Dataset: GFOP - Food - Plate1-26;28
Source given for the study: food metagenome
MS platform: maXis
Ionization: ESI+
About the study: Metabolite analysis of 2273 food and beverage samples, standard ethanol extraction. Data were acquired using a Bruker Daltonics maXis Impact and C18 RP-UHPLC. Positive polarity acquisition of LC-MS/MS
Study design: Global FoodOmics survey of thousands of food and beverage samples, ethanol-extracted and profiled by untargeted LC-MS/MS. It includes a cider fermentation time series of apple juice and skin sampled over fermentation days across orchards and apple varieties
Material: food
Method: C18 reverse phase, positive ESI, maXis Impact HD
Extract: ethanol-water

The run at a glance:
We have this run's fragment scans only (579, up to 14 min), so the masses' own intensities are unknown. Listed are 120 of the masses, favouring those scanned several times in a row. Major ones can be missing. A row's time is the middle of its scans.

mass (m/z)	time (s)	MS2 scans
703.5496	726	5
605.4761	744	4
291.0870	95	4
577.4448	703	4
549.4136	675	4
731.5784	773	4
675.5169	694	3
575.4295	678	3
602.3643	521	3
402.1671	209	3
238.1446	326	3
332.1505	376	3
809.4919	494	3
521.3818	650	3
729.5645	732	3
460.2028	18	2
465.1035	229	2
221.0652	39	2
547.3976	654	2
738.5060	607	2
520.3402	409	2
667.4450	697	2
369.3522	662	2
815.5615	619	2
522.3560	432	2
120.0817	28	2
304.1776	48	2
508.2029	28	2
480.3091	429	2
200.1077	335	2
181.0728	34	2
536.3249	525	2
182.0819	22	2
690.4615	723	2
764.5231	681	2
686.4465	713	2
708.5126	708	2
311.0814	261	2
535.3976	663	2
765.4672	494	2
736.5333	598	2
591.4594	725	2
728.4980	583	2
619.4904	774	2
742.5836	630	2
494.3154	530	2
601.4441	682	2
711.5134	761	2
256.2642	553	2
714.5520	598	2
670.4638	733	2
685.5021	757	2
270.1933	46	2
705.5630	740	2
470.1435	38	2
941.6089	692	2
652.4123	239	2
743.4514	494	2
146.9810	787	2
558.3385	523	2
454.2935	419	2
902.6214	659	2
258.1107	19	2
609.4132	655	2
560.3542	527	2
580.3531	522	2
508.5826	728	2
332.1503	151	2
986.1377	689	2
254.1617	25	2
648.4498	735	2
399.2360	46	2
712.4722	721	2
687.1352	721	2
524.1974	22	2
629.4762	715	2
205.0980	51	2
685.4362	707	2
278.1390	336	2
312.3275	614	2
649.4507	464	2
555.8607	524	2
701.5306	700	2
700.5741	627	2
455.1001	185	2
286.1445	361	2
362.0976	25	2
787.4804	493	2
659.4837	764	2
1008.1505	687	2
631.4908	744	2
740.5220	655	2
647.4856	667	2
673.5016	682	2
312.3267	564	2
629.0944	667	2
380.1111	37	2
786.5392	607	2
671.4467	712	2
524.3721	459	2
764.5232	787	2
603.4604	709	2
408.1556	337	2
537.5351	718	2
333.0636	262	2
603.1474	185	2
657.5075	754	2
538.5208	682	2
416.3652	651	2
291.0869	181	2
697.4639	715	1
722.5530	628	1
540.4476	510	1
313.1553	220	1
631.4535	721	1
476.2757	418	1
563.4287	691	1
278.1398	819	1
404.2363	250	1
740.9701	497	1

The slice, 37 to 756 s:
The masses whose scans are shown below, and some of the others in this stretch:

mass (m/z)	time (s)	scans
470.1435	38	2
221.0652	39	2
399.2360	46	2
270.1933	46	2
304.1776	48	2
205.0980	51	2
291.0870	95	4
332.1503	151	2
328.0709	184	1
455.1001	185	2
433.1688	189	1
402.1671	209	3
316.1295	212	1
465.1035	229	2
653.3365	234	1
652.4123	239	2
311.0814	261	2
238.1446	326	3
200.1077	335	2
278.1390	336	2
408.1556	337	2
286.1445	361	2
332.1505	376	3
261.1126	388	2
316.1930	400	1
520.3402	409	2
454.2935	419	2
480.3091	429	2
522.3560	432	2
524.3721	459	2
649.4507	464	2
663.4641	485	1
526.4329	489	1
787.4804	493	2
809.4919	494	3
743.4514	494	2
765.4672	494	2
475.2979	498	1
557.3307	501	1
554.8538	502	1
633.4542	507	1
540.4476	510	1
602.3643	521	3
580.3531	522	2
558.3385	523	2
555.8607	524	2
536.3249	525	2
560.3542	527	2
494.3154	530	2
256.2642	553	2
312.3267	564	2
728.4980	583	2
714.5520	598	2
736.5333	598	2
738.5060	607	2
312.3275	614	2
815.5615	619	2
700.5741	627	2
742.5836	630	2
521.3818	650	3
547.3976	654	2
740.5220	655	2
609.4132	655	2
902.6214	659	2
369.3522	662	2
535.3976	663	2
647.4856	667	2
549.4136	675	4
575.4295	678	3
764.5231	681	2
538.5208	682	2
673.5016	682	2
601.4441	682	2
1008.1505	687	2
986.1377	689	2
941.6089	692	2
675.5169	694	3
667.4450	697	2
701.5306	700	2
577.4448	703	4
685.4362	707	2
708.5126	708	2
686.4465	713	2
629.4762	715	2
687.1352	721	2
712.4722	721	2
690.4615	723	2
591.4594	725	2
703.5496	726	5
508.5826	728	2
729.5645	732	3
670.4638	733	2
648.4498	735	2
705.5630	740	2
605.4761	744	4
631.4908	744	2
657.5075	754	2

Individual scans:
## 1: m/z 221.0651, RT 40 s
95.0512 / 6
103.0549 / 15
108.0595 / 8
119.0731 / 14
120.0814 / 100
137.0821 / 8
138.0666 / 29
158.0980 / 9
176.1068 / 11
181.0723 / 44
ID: By mass alone: 138.0666 C6H8N3O+, 103.0549 C8H7+.

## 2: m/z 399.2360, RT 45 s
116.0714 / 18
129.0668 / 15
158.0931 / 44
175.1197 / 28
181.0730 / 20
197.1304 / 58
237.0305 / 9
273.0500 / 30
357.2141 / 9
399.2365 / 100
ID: C17H31N6O5+; most likely C17H30N6O5 as [M+H]+. No structure assigned. Confidence 0.97.
Possible structures for C17H30N6O5 [M+H]+ (probability): CC(C)CC(NC(=O)C1CCC(=O)N1)C(=O)NC(CCCN=C(N)N)C(=O)O, p=15%; Pyroglutamylisoleucylarginine, CCC(C)C(NC(=O)C1CCC(=O)N1)C(=O)NC(CCCN=C(N)N)C(=O)O, p=7%; none of these, p=78%
Peak formulas, by exact mass: m/z 116.0714 C5H10NO2+; m/z 129.0668 C5H9N2O2+; m/z 158.0931 C6H12N3O2+; m/z 175.1197 C6H15N4O2+; m/z 181.0730 C7H9N4O2+; m/z 197.1304 C10H17N2O2+; m/z 357.2141 C16H29N4O5+ (loss of CH2N2); m/z 399.2365 precursor

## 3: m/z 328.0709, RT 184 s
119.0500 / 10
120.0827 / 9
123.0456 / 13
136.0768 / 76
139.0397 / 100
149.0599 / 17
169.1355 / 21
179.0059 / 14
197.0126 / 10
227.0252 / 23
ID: By mass alone: 136.0768 C8H10NO+, 123.0456 C7H7O2+. Often a marker: 136.0768 (tyrosine immonium); isomers are possible.

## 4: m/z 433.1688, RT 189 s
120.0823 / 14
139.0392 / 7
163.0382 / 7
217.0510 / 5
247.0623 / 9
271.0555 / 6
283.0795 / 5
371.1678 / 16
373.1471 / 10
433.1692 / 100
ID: Losses from the precursor: C2H4O2 to 373.1471. By mass alone: 120.0823 C8H10N+. Often a marker: 120.0823 (phenylalanine immonium); isomers are possible.

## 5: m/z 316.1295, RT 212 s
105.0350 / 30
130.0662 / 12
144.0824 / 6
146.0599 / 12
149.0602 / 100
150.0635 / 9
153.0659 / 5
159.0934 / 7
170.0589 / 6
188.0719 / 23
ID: Formula candidates: C16H18N3O4+, score 0.85. If right, neutral C16H17N3O4, [M+H]+. Assuming C16H18N3O4+: assigned product ions: 188.0719 C11H10NO2+, 159.0934 C10H11N2+, 153.0659 C7H9N2O2+, 149.0602 C9H9O2+, 146.0599 C9H8NO+, 144.0824 C10H10N+, 130.0662 C9H8N+, 105.0350 C7H5O+.

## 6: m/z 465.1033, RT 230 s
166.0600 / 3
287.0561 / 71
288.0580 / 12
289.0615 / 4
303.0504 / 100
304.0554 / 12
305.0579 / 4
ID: Ion formula C21H21O12+; adduct and structure open. Confidence 1.00. Class: Flavonoids.
Peak formulas, by exact mass: m/z 287.0561 C15H11O6+; m/z 303.0504 C15H11O7+

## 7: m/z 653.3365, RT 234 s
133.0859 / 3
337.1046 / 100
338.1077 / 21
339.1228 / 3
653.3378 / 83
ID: Best ion formula, uncertain: C28H54NaO15+. This ion alone may not settle the call.

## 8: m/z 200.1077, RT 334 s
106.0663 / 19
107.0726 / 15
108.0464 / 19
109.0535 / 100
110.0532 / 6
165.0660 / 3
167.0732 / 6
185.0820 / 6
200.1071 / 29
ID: C13H14NO+; most likely C13H13NO as [M+H]+. No structure assigned. Confidence 1.00. Class: Benzene and substituted derivatives.
Peak formulas, by exact mass: m/z 106.0663 C7H8N+ (loss of C6H6O); m/z 107.0726 C7H9N+•; m/z 109.0535 C6H7NO+•; m/z 200.1071 precursor

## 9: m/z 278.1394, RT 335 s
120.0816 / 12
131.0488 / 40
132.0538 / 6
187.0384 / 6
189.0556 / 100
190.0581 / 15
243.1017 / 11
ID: C15H20NO4+; most likely C15H16O4 as [M+NH4]+. No structure assigned. Confidence 0.99. Class: Coumarins and derivatives.
Possible structures for C15H16O4 [M+NH4]+ (probability): Isomeranzin, COc1ccc2ccc(=O)oc2c1CC(=O)C(C)C, p=14%; Meranzin, COc1ccc2ccc(=O)oc2c1CC1OC1(C)C, p=7%; none of these, p=79%
Peak formulas, by exact mass: m/z 189.0556 C11H9O3+ (loss of C4H11NO); m/z 243.1017 C15H15O3+ (loss of H2O + NH3)

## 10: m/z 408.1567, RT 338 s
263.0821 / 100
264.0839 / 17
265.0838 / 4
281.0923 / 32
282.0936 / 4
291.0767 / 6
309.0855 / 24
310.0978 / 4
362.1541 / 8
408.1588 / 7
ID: C22H22N3O5+; most likely C22H21N3O5 as [M+H]+. No structure assigned. Confidence 0.94.
Possible structures for C22H21N3O5 [M+H]+ (probability): CC(C)C(NC(=O)c1cc2c([nH]c3ccccc32)c(-c2ccc(CO)o2)n1)C(=O)O (in silico), p=23%; none of these, p=77%
Peak formulas, by exact mass: m/z 263.0821 C16H11N2O2+; m/z 281.0923 C16H13N2O3+; m/z 291.0767 C17H11N2O3+; m/z 408.1588 precursor

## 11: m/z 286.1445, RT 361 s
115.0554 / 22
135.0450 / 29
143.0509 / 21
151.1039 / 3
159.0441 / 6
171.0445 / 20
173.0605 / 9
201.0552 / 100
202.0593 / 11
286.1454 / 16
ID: Putatively Piperine (C17H19NO3, [M+H]+): O=C(C=CC=Cc1ccc2c(c1)OCO2)N1CCCCC1.
Peak formulas, by exact mass: m/z 115.0554 C9H7+; m/z 135.0450 C8H7O2+; m/z 159.0441 C10H7O2+; m/z 171.0445 C11H7O2+; m/z 173.0605 C11H9O2+; m/z 201.0552 C12H9O3+ (loss of C5H11N); m/z 286.1454 precursor

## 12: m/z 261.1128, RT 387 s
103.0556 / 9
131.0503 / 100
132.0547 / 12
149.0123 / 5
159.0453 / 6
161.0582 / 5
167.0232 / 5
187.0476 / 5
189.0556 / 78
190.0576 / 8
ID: Ion formula C15H17O4+; adduct and structure open. Confidence 1.00. Class: Coumarins and derivatives.
Peak formulas, by exact mass: m/z 103.0556 C8H7+; m/z 131.0503 C9H7O+; m/z 159.0453 C10H7O2+; m/z 189.0556 C11H9O3+ (loss of C4H8O)

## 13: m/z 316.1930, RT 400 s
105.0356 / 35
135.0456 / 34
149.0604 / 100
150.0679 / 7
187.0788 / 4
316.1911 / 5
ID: Best ion formula, uncertain: C19H26NO3+. Confidence 0.74.
Possible structures for C19H22O3 [M+NH4]+ (probability): 2-(4-tert-butylphenoxy)ethyl benzoate, CC(C)(C)c1ccc(OCCOC(=O)c2ccccc2)cc1, p=41%; none of these, p=59%
Peak formulas, by exact mass: m/z 135.0456 C8H7O2+; m/z 149.0604 C9H9O2+; m/z 316.1911 precursor

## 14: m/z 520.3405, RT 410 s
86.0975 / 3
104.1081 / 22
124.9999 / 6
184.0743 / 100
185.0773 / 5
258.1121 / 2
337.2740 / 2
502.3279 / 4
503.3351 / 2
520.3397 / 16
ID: lysophosphatidylcholine; LPC 18:2; C26H50NO7P; [M+H]+.
Peak formulas, by exact mass: m/z 104.1081 C5H14NO+; m/z 124.9999 C2H6O4P+; m/z 184.0743 C5H15NO4P+; m/z 520.3397 precursor

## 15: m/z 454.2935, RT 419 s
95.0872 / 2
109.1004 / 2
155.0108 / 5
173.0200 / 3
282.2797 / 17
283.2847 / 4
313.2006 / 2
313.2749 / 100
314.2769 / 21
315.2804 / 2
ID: LPE 16:0, C21H44NO7P, [M+H]+; lysophosphatidylethanolamine by its class-specific fragments.
Peak formulas, by exact mass: m/z 155.0108 C3H8O5P+; m/z 282.2797 C18H36NO+; m/z 313.2749 C19H37O3+

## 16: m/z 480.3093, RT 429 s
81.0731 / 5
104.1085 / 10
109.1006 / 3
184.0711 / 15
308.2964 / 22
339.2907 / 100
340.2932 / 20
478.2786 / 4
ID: Ion formula C23H47NO7P+; adduct and structure open. Confidence 1.00. Class: Glycerophospholipids.
Peak formulas, by exact mass: m/z 104.1085 C5H14NO+; m/z 308.2964 C20H38NO+; m/z 339.2907 C21H39O3+

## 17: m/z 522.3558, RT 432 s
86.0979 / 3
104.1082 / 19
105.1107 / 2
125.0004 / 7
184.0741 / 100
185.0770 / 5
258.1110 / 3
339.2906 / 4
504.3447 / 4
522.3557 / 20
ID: Lipid: LPC 18:1 (C26H52NO7P, [M+H]+).
Peak formulas, by exact mass: m/z 104.1082 C5H14NO+; m/z 125.0004 C2H6O4P+; m/z 184.0741 C5H15NO4P+; m/z 504.3447 C26H51NO6P+ (loss of H2O); m/z 522.3557 precursor

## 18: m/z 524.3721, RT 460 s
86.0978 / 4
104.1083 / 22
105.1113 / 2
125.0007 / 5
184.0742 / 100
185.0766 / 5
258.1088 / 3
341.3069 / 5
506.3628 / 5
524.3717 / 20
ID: Lipid: LPC 18:0 (C26H54NO7P, [M+H]+).
Peak formulas, by exact mass: m/z 104.1083 C5H14NO+; m/z 125.0007 C2H6O4P+; m/z 184.0742 C5H15NO4P+; m/z 341.3069 C21H41O3+; m/z 506.3628 C26H53NO6P+ (loss of H2O); m/z 524.3717 precursor

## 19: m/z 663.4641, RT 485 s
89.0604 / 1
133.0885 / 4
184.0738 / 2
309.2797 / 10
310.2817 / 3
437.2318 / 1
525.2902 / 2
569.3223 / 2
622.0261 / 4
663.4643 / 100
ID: Best ion formula, uncertain: C33H68NaO11+. This ion alone may not settle the call.

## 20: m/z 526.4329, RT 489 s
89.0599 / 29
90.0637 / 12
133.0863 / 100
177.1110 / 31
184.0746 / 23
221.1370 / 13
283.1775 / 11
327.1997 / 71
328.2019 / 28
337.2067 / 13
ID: Best ion formula, uncertain: C27H60NO8+. The call may need more than this one scan.

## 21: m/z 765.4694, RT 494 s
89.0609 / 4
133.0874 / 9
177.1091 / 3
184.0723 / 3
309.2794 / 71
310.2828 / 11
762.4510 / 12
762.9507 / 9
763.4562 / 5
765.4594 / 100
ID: By mass alone: 133.0874 C6H13O3+, 89.0609 C4H9O2+.

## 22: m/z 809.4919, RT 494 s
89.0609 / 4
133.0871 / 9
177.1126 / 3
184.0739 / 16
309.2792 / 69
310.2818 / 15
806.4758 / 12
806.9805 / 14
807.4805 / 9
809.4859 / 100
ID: By mass alone: 133.0871 C6H13O3+, 89.0609 C4H9O2+.

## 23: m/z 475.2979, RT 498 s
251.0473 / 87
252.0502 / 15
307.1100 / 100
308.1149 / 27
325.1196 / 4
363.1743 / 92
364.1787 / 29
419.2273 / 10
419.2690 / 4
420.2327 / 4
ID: C28H44O4P+; most likely C28H43O4P as [M+H]+. No structure assigned. Confidence 0.89. Class: Organic phosphoric acids and derivatives.
Peak formulas, by exact mass: m/z 251.0473 C12H12O4P+; m/z 307.1100 C16H20O4P+; m/z 363.1743 C20H28O4P+

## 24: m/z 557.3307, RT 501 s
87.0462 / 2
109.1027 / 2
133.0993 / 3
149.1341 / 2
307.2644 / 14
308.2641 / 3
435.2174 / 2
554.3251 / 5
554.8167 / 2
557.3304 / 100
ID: By mass alone: 149.1341 C11H17+, 109.1027 C8H13+.

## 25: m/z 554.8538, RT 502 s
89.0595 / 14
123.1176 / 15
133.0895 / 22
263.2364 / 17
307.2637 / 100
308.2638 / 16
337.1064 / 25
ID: By mass alone: 123.1176 C9H15+, 89.0595 C4H9O2+.

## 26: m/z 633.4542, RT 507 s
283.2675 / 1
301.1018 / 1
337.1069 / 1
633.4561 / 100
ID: Best ion formula, uncertain: C32H66NaO10+. This ion alone may not settle the call.

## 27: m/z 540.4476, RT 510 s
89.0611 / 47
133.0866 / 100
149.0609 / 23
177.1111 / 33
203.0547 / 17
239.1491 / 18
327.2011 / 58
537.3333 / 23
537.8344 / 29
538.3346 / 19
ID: C28H62NO8+; most likely C28H58O8 as [M+NH4]+. No structure assigned. Confidence 0.83.
Possible structures for C28H58O8 [M+NH4]+ (probability): CCCCCCCCCCCCCCOCCOCCOCCOCCOCCOCCOCCO, p=36%; CCCCCCCCCCCCC(C)OCCOCCOCCOCCOCCOCCOCCO (in silico), p=5%; none of these, p=59%
Peak formulas, by exact mass: m/z 149.0609 C9H9O2+; m/z 239.1491 C10H23O6+; m/z 327.2011 C14H31O8+

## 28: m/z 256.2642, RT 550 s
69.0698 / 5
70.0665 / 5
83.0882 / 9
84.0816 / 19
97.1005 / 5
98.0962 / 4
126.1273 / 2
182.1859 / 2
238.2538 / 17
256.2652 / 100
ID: C16H34NO+; most likely C16H33NO as [M+H]+. No structure assigned. Confidence 0.98.
Peak formulas, by exact mass: m/z 69.0698 C5H9+; m/z 70.0665 C4H8N+; m/z 84.0816 C5H10N+; m/z 98.0962 C6H12N+; m/z 238.2538 C16H32N+ (loss of H2O); m/z 256.2652 precursor

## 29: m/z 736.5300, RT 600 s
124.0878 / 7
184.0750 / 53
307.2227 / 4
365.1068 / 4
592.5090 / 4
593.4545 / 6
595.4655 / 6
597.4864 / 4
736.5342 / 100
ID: [M+H]+ of PC O-34:6, C42H74NO7P (rule-based lipid annotation).
Peak formulas, by exact mass: m/z 184.0750 C5H15NO4P+; m/z 597.4864 C32H70O7P+; m/z 736.5342 precursor

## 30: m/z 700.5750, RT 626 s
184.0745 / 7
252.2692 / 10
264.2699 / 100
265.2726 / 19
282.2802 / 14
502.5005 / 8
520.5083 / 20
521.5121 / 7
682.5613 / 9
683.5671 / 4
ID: HexCer 18:1;O2/16:0, C40H77NO8, [M+H]+; hexosylceramide by its class-specific fragments.
Peak formulas, by exact mass: m/z 252.2692 C17H34N+; m/z 264.2699 C18H34N+; m/z 282.2802 C18H36NO+; m/z 502.5005 C34H64NO+; m/z 520.5083 C34H66NO2+; m/z 682.5613 C40H76NO7+ (loss of H2O)

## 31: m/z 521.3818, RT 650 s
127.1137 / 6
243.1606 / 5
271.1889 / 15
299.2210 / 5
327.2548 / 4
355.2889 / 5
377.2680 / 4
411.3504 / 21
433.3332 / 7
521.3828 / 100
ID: C29H54NaO6+; most likely C29H54O6 as [M+Na]+. No structure assigned. Confidence 0.98. Class: Glycerolipids.
Peak formulas, by exact mass: m/z 243.1606 C13H23O4+; m/z 271.1889 C13H28NaO4+; m/z 299.2210 C15H32NaO4+; m/z 327.2548 C19H35O4+; m/z 377.2680 C21H38NaO4+; m/z 411.3504 C25H47O4+; m/z 521.3828 precursor

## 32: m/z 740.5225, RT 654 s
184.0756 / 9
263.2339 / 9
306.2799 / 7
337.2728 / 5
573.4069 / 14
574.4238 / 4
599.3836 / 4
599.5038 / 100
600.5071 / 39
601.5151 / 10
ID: Ion formula C41H75NO8P+; adduct and structure open. Confidence 1.00. Class: Glycerophospholipids.
Peak formulas, by exact mass: m/z 184.0756 C12H10NO+; m/z 306.2799 C20H36NO+; m/z 574.4238 C31H61NO6P+; m/z 599.5038 C39H67O4+

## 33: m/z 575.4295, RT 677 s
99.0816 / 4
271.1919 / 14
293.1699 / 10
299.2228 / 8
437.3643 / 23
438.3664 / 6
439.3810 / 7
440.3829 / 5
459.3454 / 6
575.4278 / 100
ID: C33H60NaO6+; most likely C33H60O6 as [M+Na]+. No structure assigned. Confidence 0.96. Class: Glycerolipids.
Peak formulas, by exact mass: m/z 99.0816 C6H11O+; m/z 271.1919 C15H27O4+; m/z 299.2228 C17H31O4+; m/z 439.3810 C27H51O4+; m/z 459.3454 C27H48NaO4+; m/z 575.4278 precursor

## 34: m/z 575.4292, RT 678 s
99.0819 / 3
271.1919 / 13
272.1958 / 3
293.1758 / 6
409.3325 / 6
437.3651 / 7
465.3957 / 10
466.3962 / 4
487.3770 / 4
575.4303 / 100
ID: C33H60NaO6+; most likely C33H60O6 as [M+Na]+. No structure assigned. Confidence 0.96.
Peak formulas, by exact mass: m/z 99.0819 C6H11O+; m/z 271.1919 C15H27O4+; m/z 293.1758 C17H25O4+; m/z 437.3651 C27H49O4+; m/z 487.3770 C29H52NaO4+ (loss of C4H8O2); m/z 575.4303 precursor

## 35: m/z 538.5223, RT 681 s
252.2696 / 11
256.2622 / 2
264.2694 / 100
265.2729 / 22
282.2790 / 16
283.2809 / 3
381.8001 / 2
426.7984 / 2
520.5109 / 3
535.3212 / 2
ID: The fragments point to ceramide: Cer 18:1;O2/16:0, C34H67NO3, [M+H]+.
Peak formulas, by exact mass: m/z 252.2696 C17H34N+; m/z 264.2694 C18H34N+; m/z 282.2790 C18H36NO+

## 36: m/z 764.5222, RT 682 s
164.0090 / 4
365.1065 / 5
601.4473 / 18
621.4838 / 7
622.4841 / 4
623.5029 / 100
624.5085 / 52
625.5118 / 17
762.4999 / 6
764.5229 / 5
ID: [M+H]+ of PE 38:6, C43H74NO8P (rule-based lipid annotation).

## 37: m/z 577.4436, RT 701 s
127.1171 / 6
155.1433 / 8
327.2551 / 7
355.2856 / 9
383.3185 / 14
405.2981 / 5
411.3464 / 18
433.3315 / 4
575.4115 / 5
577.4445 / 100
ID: C33H62NaO6+; most likely C33H62O6 as [M+Na]+. No structure assigned. Confidence 0.99. Class: Glycerolipids.
Peak formulas, by exact mass: m/z 155.1433 C10H19O+; m/z 327.2551 C19H35O4+; m/z 383.3185 C23H43O4+; m/z 405.2981 C23H42NaO4+; m/z 411.3464 C23H48NaO4+; m/z 433.3315 C25H46NaO4+; m/z 577.4445 precursor

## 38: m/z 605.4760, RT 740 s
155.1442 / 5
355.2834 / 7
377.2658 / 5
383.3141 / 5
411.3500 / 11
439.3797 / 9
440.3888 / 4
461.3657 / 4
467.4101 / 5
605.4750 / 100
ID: Best ion formula, uncertain: C35H66NaO6+.
Peak formulas, by exact mass: m/z 155.1442 C10H19O+; m/z 355.2834 C19H40NaO4+; m/z 383.3141 C21H44NaO4+; m/z 411.3500 C25H47O4+; m/z 605.4750 precursor

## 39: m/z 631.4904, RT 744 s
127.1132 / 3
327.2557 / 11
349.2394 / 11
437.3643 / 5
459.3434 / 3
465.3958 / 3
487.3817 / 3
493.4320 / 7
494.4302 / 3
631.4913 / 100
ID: Best ion formula, uncertain: C37H68NaO6+.
Peak formulas, by exact mass: m/z 127.1132 C8H15O+; m/z 327.2557 C19H35O4+; m/z 349.2394 C21H33O4+; m/z 631.4913 precursor

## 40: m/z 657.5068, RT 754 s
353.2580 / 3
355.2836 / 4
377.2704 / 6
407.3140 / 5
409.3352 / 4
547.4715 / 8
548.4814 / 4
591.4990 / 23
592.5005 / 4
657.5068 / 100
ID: C39H70NaO6+; most likely C39H70O6 as [M+Na]+. No structure assigned. Confidence 0.93. Class: Glycerolipids.
Peak formulas, by exact mass: m/z 355.2836 C19H40NaO4+; m/z 407.3140 C23H44NaO4+; m/z 409.3352 C25H45O4+; m/z 547.4715 C33H64NaO4+; m/z 657.5068 precursor

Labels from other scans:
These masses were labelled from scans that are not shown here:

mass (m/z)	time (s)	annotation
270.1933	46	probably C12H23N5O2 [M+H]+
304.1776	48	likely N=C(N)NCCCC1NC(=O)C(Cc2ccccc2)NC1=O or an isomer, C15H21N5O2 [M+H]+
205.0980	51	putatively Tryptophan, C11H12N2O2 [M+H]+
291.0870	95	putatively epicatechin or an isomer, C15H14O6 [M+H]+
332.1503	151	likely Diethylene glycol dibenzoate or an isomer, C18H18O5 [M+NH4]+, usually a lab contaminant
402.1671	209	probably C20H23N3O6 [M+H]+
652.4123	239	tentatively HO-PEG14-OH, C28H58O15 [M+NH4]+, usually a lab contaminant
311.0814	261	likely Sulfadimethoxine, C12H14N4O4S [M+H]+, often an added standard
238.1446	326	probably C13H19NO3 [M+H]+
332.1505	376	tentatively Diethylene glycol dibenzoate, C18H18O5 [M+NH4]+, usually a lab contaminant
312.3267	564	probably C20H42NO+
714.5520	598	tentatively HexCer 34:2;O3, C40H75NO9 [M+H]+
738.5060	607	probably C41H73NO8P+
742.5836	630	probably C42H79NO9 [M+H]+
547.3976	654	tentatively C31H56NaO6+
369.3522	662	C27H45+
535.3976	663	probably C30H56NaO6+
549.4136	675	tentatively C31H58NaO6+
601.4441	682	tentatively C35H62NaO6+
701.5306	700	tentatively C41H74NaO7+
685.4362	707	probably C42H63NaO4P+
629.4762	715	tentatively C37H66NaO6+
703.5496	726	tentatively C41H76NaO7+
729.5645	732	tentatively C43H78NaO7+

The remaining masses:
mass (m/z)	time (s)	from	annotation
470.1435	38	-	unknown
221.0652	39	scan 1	unknown
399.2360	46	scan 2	probably C17H30N6O5 [M+H]+
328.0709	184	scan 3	unknown
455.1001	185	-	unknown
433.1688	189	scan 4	unknown
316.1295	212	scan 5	unknown
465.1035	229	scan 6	C21H21O12+
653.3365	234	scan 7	tentatively C28H54NaO15+
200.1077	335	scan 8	probably C13H13NO [M+H]+
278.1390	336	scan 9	probably C15H16O4 [M+NH4]+
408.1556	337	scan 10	probably C22H21N3O5 [M+H]+
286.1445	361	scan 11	putatively Piperine, C17H19NO3 [M+H]+
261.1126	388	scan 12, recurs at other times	C15H17O4+ (perhaps background, or a peak's tail)
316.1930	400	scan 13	tentatively C19H26NO3+
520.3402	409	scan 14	LPC 18:2, C26H50NO7P [M+H]+
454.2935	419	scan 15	LPE 16:0, C21H44NO7P [M+H]+
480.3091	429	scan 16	C23H47NO7P+
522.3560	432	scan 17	LPC 18:1, C26H52NO7P [M+H]+
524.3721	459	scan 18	LPC 18:0, C26H54NO7P [M+H]+
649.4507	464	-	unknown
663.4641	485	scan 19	tentatively C33H68NaO11+
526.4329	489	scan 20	tentatively C27H60NO8+
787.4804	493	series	probably a PEG-type polymer or detergent, one of a series 44.026 Da apart in neutral mass
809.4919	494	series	probably a PEG-type polymer or detergent, one of a series 44.026 Da apart in neutral mass
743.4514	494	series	probably a PEG-type polymer or detergent, one of a series 44.026 Da apart in neutral mass
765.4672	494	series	probably a PEG-type polymer or detergent, one of a series 44.026 Da apart in neutral mass
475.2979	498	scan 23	probably C28H43O4P [M+H]+
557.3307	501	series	probably a PEG-type polymer or detergent, one of a series 44.026 Da apart in neutral mass
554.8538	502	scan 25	unknown
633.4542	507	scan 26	tentatively C32H66NaO10+
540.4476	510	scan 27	probably C28H58O8 [M+NH4]+
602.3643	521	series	probably a PEG-type polymer or detergent, one of a series 44.026 Da apart in neutral mass
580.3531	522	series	probably a PEG-type polymer or detergent, one of a series 44.026 Da apart in neutral mass
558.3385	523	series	probably a PEG-type polymer or detergent, one of a series 44.026 Da apart in neutral mass
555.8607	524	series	probably a PEG-type polymer or detergent, one of a series 44.026 Da apart in neutral mass
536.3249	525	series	probably a PEG-type polymer or detergent, one of a series 44.026 Da apart in neutral mass
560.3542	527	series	probably a PEG-type polymer or detergent, one of a series 44.026 Da apart in neutral mass
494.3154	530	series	probably a PEG-type polymer or detergent, one of a series 44.026 Da apart in neutral mass
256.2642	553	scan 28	probably C16H33NO [M+H]+
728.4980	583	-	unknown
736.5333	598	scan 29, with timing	PC O-34:6, C42H74NO7P [M+H]+, though it may just be [M+Na]+ of the molecule that gives 714.5520 (tentatively HexCer 34:2;O3)
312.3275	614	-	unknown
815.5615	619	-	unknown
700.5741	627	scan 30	HexCer 18:1;O2/16:0, C40H77NO8 [M+H]+
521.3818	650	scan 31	probably C29H54O6 [M+Na]+
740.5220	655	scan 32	C41H75NO8P+
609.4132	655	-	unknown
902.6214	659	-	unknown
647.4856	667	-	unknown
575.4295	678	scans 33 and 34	probably C33H60O6 [M+Na]+
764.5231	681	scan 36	PE 38:6, C43H74NO8P [M+H]+
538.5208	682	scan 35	Cer 18:1;O2/16:0, C34H67NO3 [M+H]+
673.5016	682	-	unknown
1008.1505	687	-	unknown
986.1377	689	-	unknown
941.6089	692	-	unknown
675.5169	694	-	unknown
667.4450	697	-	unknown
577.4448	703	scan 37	probably C33H62O6 [M+Na]+
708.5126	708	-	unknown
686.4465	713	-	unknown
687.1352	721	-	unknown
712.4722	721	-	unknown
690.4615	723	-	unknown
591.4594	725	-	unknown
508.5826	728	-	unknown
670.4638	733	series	probably a PEG-type polymer or detergent, one of a series 44.026 Da apart in neutral mass
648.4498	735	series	probably a PEG-type polymer or detergent, one of a series 44.026 Da apart in neutral mass
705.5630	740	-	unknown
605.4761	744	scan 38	tentatively C35H66NaO6+
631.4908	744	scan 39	tentatively C37H68NaO6+
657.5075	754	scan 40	probably C39H70O6 [M+Na]+